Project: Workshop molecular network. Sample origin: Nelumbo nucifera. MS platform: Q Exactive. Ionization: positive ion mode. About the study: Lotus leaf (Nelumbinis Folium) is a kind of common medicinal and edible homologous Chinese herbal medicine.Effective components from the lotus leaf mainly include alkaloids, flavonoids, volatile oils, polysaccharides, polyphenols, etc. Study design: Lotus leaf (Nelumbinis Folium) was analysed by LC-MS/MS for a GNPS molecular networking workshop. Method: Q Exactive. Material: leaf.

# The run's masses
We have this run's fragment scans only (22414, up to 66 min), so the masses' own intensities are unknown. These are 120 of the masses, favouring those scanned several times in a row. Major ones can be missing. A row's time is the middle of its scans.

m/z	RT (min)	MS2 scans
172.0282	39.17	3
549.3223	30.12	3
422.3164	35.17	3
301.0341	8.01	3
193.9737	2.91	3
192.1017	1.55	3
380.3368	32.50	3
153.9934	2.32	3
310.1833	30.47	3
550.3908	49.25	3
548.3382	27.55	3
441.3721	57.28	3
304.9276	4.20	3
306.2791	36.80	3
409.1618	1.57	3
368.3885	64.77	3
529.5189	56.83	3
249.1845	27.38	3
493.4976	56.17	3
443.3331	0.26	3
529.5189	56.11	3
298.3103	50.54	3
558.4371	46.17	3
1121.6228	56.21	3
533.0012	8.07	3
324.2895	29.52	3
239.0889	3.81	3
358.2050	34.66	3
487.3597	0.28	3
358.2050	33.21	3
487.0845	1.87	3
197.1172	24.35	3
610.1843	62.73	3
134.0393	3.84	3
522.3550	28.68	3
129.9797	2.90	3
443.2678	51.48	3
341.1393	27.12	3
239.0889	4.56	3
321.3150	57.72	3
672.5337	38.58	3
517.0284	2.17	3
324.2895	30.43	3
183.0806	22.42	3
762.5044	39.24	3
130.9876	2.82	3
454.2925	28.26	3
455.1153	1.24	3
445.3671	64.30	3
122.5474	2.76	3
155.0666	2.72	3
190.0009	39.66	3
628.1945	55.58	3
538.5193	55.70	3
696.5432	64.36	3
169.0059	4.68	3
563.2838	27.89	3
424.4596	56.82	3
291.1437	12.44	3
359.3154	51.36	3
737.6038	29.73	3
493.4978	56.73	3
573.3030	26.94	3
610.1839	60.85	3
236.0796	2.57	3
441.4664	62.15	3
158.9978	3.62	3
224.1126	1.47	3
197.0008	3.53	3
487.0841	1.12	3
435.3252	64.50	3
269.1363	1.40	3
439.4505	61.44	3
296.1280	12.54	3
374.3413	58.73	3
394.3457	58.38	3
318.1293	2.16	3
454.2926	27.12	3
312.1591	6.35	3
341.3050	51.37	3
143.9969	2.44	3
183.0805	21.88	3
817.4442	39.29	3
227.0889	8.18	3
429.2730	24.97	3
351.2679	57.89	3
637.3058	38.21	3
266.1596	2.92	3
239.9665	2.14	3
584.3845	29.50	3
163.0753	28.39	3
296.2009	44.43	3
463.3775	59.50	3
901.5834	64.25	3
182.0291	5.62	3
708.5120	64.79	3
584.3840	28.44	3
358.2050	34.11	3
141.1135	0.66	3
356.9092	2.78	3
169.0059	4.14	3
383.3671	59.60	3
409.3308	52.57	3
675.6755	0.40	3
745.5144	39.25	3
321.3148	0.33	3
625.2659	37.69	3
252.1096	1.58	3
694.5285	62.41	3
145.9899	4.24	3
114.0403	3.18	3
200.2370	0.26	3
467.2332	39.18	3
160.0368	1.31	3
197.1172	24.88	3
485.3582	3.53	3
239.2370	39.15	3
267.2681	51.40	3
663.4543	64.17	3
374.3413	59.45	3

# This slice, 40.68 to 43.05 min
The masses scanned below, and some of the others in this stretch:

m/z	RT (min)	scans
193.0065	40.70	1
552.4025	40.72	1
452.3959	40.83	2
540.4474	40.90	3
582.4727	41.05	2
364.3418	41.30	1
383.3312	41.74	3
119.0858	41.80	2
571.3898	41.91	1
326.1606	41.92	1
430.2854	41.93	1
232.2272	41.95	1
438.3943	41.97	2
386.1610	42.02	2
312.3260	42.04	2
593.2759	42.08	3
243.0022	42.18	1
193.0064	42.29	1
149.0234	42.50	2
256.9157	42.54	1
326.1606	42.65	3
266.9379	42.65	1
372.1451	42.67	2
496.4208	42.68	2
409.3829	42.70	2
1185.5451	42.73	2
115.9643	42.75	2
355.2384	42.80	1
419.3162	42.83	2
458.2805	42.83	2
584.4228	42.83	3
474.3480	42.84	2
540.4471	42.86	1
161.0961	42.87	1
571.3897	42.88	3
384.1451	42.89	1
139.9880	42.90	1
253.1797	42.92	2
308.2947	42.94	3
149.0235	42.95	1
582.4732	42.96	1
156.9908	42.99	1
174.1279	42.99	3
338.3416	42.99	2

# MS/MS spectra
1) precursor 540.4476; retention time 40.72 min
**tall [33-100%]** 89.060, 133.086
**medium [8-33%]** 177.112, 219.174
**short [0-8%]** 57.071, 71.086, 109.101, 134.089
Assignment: Likely formula C28H58O8 ([M+NH4]+, ion C28H62NO8+). Likely class: Organooxygen compounds.
Assigned peaks:
  219.174 C15H23O+
Ranked candidates for C28H58O8 [M+NH4]+:
  CCCCCCCCCCCCCCOCCOCCOCCOCCOCCOCCOCCO: 21%
  CCCCCCCCCCCCC(C)OCCOCCOCCOCCOCCOCCOCCO (in silico): 8%
  none of these: 71%

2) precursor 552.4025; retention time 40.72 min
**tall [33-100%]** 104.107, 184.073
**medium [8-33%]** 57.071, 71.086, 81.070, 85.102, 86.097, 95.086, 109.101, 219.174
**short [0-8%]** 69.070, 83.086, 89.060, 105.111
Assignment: Lipid: LPC 20:0 (C28H58NO7P, [M+H]+). The spectrum gives chain length, not branching or attachment site.
Assigned peaks:
  57.071 C4H9+
  69.070 C5H9+
  71.086 C5H11+
  81.070 C6H9+
  83.086 C6H11+
  85.102 C6H13+
  86.097 C5H12N+
  95.086 C7H11+
  104.107 C5H14NO+
  109.101 C8H13+
  184.073 C5H15NO4P+
  219.174 C15H23O+

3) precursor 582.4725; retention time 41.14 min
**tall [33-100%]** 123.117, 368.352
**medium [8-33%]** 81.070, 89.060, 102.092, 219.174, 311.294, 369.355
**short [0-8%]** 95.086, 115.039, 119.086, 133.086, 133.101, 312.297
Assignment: Ion formula C34H64NO6+; adduct and structure open.
Assigned peaks:
  81.070 C6H9+
  95.086 C7H11+
  102.092 C5H12NO+
  115.039 C5H7O3+
  119.086 C9H11+
  123.117 C9H15+
  133.101 C10H13+
  219.174 C15H23O+
  311.294 C20H39O2+
  368.352 C23H46NO2+

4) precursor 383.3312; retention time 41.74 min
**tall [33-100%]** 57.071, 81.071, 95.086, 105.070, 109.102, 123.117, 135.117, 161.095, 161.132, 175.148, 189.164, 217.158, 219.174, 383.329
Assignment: Ion formula C27H43O+; adduct and structure open. Likely class: Steroids and steroid derivatives.
Assigned peaks:
  57.071 C4H9+
  81.071 C6H9+
  95.086 C7H11+
  105.070 C8H9+
  109.102 C8H13+
  123.117 C9H15+
  135.117 C10H15+
  161.095 C11H13O+
  161.132 C12H17+
  175.148 C13H19+
  189.164 C14H21+
  217.158 C15H21O+
  219.174 C15H23O+
  383.329 C27H43O+ (precursor)

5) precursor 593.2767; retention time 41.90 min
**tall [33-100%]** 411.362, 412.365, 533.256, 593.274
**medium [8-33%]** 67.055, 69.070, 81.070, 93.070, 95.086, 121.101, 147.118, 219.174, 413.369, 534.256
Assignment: Mass differences fit C2H4O2 to 533.256. By mass alone: 121.101 C9H13+, 95.086 C7H11+, 93.070 C7H9+, 81.070 C6H9+, 69.070 C5H9+. Formula: undetermined. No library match.

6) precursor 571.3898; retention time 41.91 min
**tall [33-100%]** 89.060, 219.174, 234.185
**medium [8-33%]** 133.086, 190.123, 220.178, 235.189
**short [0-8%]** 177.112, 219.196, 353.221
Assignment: By mass alone: 133.086 C6H13O3+, 89.060 C4H9O2+. Formula: undetermined. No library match.

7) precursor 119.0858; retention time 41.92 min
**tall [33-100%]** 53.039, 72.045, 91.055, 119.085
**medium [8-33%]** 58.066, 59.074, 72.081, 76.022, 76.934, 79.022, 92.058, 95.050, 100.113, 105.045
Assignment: Ion formula probably C9H11+. Possibly formed in the source.

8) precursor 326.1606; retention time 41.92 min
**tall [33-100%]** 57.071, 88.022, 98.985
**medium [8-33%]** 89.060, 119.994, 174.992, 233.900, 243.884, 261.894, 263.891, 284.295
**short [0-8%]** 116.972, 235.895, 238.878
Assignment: Ion formula probably C17H28NOS2+. Some main peaks are unassigned, so the spectrum may be mixed.

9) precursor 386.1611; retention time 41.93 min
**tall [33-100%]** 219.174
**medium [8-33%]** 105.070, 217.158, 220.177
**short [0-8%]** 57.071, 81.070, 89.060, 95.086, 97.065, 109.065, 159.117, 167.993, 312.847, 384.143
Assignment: Ion formula probably C22H28NOS2+. Likely class: Benzothiazoles.
Assigned peaks:
  57.071 C4H9+
  81.070 C6H9+
  95.086 C7H11+
  97.065 C6H9O+
  105.070 C8H9+
  109.065 C7H9O+
  159.117 C12H15+
  167.993 C7H6NS2+
  217.158 C15H21O+
  219.174 C15H23O+

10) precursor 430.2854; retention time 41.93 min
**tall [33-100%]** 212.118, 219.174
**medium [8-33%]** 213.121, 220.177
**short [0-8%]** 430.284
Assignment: Ion formula probably C28H36N3O+.
Assigned peaks:
  212.118 C13H14N3+
  219.174 C15H23O+
  430.284 C28H36N3O+ (precursor)
Ranked candidates for C28H35N3O [M+H]+:
  CC(C)(C)c1cc(CNC(=Nc2ccccc2)Nc2ccccc2)cc(C(C)(C)C)c1O (in silico): 13%
  none of these: 87%

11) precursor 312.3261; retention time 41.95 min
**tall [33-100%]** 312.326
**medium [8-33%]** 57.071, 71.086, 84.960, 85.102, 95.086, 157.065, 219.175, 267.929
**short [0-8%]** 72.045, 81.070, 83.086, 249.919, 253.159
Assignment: Likely formula C20H41NO ([M+H]+, ion C20H42NO+).

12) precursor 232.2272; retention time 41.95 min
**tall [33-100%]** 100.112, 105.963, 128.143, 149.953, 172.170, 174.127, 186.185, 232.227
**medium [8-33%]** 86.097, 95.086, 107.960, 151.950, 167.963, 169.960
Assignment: Ion formula probably C13H30NO2+.
Assigned peaks:
  86.097 C5H12N+
  95.086 C7H11+
  100.112 C6H14N+
  128.143 C8H18N+
  172.170 C10H22NO+
  186.185 C11H24NO+
  232.227 C13H30NO2+ (precursor)

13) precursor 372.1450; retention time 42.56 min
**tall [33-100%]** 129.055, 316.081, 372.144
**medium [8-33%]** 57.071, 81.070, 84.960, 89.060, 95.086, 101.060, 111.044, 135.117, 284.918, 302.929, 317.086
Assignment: By mass alone: 135.117 C10H15+, 129.055 C6H9O3+, 111.044 C6H7O2+, 101.060 C5H9O2+, 95.086 C7H11+, 89.060 C4H9O2+, 81.070 C6H9+. Tentative formulas, best first: C20H22NO6+ 0.31. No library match.

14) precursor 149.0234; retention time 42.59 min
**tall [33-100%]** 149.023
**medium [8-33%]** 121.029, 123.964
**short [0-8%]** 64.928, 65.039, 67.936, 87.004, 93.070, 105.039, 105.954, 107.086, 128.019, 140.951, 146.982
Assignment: Ion formula probably C8H5O3+. Possibly formed in the source.

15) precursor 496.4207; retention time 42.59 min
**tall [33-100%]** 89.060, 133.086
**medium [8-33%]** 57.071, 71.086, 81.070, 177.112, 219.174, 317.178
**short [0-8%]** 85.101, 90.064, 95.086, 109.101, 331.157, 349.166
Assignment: Ion formula probably C26H58NO7+. The call may need more than this one scan.
Assigned peaks:
  57.071 C4H9+
  71.086 C5H11+
  81.070 C6H9+
  85.101 C6H13+
  95.086 C7H11+
  109.101 C8H13+
  219.174 C15H23O+
Ranked candidates for C26H54O7 [M+NH4]+:
  3,6,9,12,15,18-Hexaoxadotriacontan-1-ol, CCCCCCCCCCCCCCOCCOCCOCCOCCOCCOCCO: 15%
  CCCCCCCCCCCCC(C)OCCOCCOCCOCCOCCOCCO (in silico): 3%
  none of these: 82%

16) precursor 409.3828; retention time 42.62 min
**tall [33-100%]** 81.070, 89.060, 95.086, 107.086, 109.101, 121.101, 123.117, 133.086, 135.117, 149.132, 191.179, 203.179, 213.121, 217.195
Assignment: Ion formula C30H49+; adduct and structure open.
Assigned peaks:
  81.070 C6H9+
  95.086 C7H11+
  107.086 C8H11+
  109.101 C8H13+
  121.101 C9H13+
  123.117 C9H15+
  135.117 C10H15+
  149.132 C11H17+
  191.179 C14H23+
  217.195 C16H25+

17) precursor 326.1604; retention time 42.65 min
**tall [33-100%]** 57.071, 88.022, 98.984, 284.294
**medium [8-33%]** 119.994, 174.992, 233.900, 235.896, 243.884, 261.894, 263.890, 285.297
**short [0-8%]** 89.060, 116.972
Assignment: Ion formula probably C17H28NOS2+. Some main peaks are unassigned, so the spectrum may be mixed.

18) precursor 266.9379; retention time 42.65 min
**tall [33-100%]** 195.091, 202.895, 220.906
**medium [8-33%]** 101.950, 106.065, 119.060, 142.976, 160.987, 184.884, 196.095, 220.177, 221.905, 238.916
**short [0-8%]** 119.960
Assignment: Formula: undetermined. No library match.

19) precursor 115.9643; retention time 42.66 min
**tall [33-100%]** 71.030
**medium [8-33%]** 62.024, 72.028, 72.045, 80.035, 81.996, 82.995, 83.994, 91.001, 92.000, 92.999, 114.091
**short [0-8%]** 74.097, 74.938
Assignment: Formula: undetermined. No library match.

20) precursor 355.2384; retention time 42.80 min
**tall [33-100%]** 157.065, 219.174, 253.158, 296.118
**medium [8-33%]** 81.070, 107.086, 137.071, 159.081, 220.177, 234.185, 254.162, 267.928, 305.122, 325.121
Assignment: By mass alone: 157.065 C11H9O+, 137.071 C7H9N2O+, 107.086 C8H11+, 81.070 C6H9+. Tentative formulas, best first: C22H31N2O2+ 0.17. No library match.

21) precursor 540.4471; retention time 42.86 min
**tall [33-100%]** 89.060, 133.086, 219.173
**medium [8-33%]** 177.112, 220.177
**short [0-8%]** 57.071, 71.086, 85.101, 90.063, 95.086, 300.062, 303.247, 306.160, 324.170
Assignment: [M+NH4]+ of C28H58O8; a weak lead is CCCCCCCCCCCCCCOCCOCCOCCOCCOCCOCCOCCO or something close to it. Likely class: Organooxygen compounds.
Assigned peaks:
  57.071 C4H9+
  71.086 C5H11+
  85.101 C6H13+
  95.086 C7H11+
Ranked candidates for C28H58O8 [M+NH4]+:
  CCCCCCCCCCCCCCOCCOCCOCCOCCOCCOCCOCCO: 33%
  none of these: 67%

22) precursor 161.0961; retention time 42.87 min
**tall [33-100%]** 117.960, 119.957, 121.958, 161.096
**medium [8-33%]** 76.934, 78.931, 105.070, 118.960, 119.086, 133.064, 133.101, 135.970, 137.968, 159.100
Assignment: Ion formula probably C11H13O+. Possibly formed in the source. Some main peaks are unassigned, so the spectrum may be mixed.

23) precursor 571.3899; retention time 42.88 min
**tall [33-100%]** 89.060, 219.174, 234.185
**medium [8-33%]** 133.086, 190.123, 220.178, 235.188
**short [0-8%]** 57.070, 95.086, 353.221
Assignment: By mass alone: 133.086 C6H13O3+, 89.060 C4H9O2+. Formula: undetermined. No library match.

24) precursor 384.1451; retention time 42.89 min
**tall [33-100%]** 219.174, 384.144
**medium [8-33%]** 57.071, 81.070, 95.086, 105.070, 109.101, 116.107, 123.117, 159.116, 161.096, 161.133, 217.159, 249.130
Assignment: Tentative formulas, best first: C22H26NOS2+ 0.73. If right, neutral C22H25NOS2, [M+H]+. Assuming C22H26NOS2+: fragment formulas: 249.130 C15H21OS+, 217.159 C15H21O+, 161.133 C12H17+, 161.096 C11H13O+, 159.116 C12H15+, 123.117 C9H15+, 116.107 C6H14NO+, 109.101 C8H13+, 105.070 C8H9+, 95.086 C7H11+, 81.070 C6H9+, 57.071 C4H9+. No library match.

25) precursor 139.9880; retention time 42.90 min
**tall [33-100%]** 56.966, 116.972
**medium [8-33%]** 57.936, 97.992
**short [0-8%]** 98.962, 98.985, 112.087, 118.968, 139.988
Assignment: Reads as inorganic or metal-containing ion.

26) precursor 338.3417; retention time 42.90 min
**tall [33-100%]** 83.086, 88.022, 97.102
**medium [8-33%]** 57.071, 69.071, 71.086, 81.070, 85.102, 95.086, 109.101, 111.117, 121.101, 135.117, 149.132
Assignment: Ion formula C22H44NO+; adduct and structure open. Likely class: Fatty Acyls.
Assigned peaks:
  57.071 C4H9+
  69.071 C5H9+
  71.086 C5H11+
  81.070 C6H9+
  83.086 C6H11+
  85.102 C6H13+
  95.086 C7H11+
  97.102 C7H13+
  109.101 C8H13+
  111.117 C8H15+
  121.101 C9H13+
  135.117 C10H15+
  149.132 C11H17+

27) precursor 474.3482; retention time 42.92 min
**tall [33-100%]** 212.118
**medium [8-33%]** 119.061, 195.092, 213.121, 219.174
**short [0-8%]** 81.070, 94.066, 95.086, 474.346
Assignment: By mass alone: 119.061 C7H7N2+, 94.066 C6H8N+. Formula: undetermined. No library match.

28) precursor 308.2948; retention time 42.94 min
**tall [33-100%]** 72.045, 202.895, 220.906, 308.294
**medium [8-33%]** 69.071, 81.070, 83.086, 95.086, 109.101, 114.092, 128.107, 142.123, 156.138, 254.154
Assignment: Tentatively the lipid FA 18:2 amide of dimethylamine (C20H37NO, [M+H]+).
Assigned peaks:
  69.071 C5H9+
  72.045 C3H6NO+
  81.070 C6H9+
  83.086 C6H11+
  95.086 C7H11+
  109.101 C8H13+
  114.092 C6H12NO+
  128.107 C7H14NO+
  142.123 C8H16NO+
  156.138 C9H18NO+
  308.294 C20H38NO+ (precursor)

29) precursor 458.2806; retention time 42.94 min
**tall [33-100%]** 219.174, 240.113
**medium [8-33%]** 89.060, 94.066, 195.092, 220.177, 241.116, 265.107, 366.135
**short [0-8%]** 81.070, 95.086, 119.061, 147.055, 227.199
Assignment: By mass alone: 119.061 C7H7N2+, 95.086 C7H11+, 94.066 C6H8N+, 89.060 C4H9O2+, 81.070 C6H9+. Formula: undetermined. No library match.

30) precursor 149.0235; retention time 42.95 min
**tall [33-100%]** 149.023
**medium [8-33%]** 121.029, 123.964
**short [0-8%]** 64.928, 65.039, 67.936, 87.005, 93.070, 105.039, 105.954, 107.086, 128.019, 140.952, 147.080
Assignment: Ion formula probably C8H5O3+. Possibly formed in the source.

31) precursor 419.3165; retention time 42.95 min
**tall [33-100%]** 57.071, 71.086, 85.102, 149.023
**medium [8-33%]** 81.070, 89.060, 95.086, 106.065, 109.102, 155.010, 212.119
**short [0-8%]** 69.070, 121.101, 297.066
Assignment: Likely formula C26H42O4 ([M+H]+, ion C26H43O4+). Likely class: Benzene and substituted derivatives.
Assigned peaks:
  57.071 C4H9+
  69.070 C5H9+
  71.086 C5H11+
  81.070 C6H9+
  85.102 C6H13+
  95.086 C7H11+
  109.102 C8H13+
  121.101 C9H13+
  149.023 C8H5O3+
  212.119 C15H16O+•

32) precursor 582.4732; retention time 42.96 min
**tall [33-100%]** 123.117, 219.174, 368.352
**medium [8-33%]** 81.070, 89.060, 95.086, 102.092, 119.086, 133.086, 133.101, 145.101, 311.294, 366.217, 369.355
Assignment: By mass alone: 145.101 C11H13+, 133.101 C10H13+, 133.086 C6H13O3+, 123.117 C9H15+, 119.086 C9H11+, 102.092 C5H12NO+, 95.086 C7H11+, 89.060 C4H9O2+, 81.070 C6H9+. Formula: undetermined. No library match.

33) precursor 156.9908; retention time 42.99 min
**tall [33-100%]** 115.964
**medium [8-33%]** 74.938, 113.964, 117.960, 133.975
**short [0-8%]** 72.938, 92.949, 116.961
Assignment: Reads as inorganic or metal-containing ion.

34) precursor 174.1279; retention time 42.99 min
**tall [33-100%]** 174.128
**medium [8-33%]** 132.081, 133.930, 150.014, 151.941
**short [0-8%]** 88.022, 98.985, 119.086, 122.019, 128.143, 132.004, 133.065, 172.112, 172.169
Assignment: Mass differences fit C3H6 to 132.081. By mass alone: 172.112 C12H14N+, 132.081 C9H10N+, 119.086 C9H11+. Formula: undetermined. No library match.

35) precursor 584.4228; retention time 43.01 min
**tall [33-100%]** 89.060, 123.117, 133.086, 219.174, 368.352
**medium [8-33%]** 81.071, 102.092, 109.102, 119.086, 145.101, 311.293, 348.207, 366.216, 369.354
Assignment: By mass alone: 145.101 C11H13+, 133.086 C6H13O3+, 123.117 C9H15+, 119.086 C9H11+, 109.102 C8H13+, 102.092 C5H12NO+, 89.060 C4H9O2+. Formula: undetermined. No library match.

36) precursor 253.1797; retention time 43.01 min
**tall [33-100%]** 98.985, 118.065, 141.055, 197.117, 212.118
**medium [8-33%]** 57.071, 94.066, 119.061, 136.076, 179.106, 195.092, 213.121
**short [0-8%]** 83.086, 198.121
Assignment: Likely formula C15H24O3 ([M+H]+, ion C15H25O3+). Some main peaks are unassigned, so the spectrum may be mixed.

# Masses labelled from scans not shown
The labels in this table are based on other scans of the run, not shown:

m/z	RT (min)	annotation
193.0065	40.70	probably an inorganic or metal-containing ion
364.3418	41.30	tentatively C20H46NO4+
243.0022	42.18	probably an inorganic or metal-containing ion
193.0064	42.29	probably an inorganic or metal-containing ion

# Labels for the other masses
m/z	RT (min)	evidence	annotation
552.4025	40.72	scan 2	LPC 20:0, C28H58NO7P [M+H]+
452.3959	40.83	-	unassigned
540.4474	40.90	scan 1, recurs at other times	probably C28H58O8 [M+NH4]+ (perhaps background, or a peak's tail)
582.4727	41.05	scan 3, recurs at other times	C34H64NO6+ (perhaps background, or a peak's tail)
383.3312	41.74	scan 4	C27H43O+
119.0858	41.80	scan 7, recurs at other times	tentatively C9H11+ (perhaps background, or a peak's tail)
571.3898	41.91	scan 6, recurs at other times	unassigned (perhaps background, or a peak's tail)
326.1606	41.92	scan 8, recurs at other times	tentatively C17H28NOS2+ (the spectrum may be mixed) (perhaps background, or a peak's tail)
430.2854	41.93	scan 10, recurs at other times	tentatively C28H36N3O+ (perhaps background, or a peak's tail)
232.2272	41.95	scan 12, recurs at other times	tentatively C13H30NO2+ (perhaps background, or a peak's tail)
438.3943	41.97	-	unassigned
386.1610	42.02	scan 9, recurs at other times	tentatively C22H28NOS2+ (perhaps background, or a peak's tail)
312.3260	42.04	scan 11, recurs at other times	probably C20H41NO [M+H]+ (perhaps background, or a peak's tail)
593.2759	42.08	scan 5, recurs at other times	unassigned (perhaps background, or a peak's tail)
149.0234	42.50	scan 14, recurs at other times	tentatively C8H5O3+ (perhaps background, or a peak's tail)
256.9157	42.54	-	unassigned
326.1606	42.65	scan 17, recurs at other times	tentatively C17H28NOS2+ (the spectrum may be mixed) (perhaps background, or a peak's tail)
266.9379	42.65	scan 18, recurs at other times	unassigned (perhaps background, or a peak's tail)
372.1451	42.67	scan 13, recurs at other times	unassigned (perhaps background, or a peak's tail)
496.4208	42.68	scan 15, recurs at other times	tentatively C26H58NO7+ (perhaps background, or a peak's tail)
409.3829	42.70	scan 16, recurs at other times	C30H49+ (perhaps background, or a peak's tail)
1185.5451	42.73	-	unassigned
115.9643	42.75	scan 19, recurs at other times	unassigned (perhaps background, or a peak's tail)
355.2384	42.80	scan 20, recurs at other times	unassigned (perhaps background, or a peak's tail)
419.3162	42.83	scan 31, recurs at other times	probably C26H42O4 [M+H]+ (perhaps background, or a peak's tail)
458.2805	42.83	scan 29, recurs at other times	unassigned (perhaps background, or a peak's tail)
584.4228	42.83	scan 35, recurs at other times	unassigned (perhaps background, or a peak's tail)
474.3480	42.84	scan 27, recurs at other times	unassigned (perhaps background, or a peak's tail)
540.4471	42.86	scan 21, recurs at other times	tentatively CCCCCCCCCCCCCCOCCOCCOCCOCCOCCOCCOCCO or an isomer, C28H58O8 [M+NH4]+, usually a lab contaminant (perhaps background, or a peak's tail)
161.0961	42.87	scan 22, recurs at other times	tentatively C11H13O+ (the spectrum may be mixed) (perhaps background, or a peak's tail)
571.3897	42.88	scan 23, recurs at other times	unassigned (perhaps background, or a peak's tail)
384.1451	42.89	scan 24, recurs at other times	unassigned (perhaps background, or a peak's tail)
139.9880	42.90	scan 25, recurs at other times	probably an inorganic or metal-containing ion (perhaps background, or a peak's tail)
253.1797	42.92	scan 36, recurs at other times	probably C15H24O3 [M+H]+ (the spectrum may be mixed) (perhaps background, or a peak's tail)
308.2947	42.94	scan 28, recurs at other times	tentatively FA 18:2 amide of dimethylamine, C20H37NO [M+H]+ (perhaps background, or a peak's tail)
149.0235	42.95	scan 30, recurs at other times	tentatively C8H5O3+ (perhaps background, or a peak's tail)
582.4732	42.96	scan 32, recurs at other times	unassigned (perhaps background, or a peak's tail)
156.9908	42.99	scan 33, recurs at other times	probably an inorganic or metal-containing ion (perhaps background, or a peak's tail)
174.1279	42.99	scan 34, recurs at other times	unassigned (perhaps background, or a peak's tail)
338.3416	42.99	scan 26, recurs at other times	C22H44NO+ (perhaps background, or a peak's tail)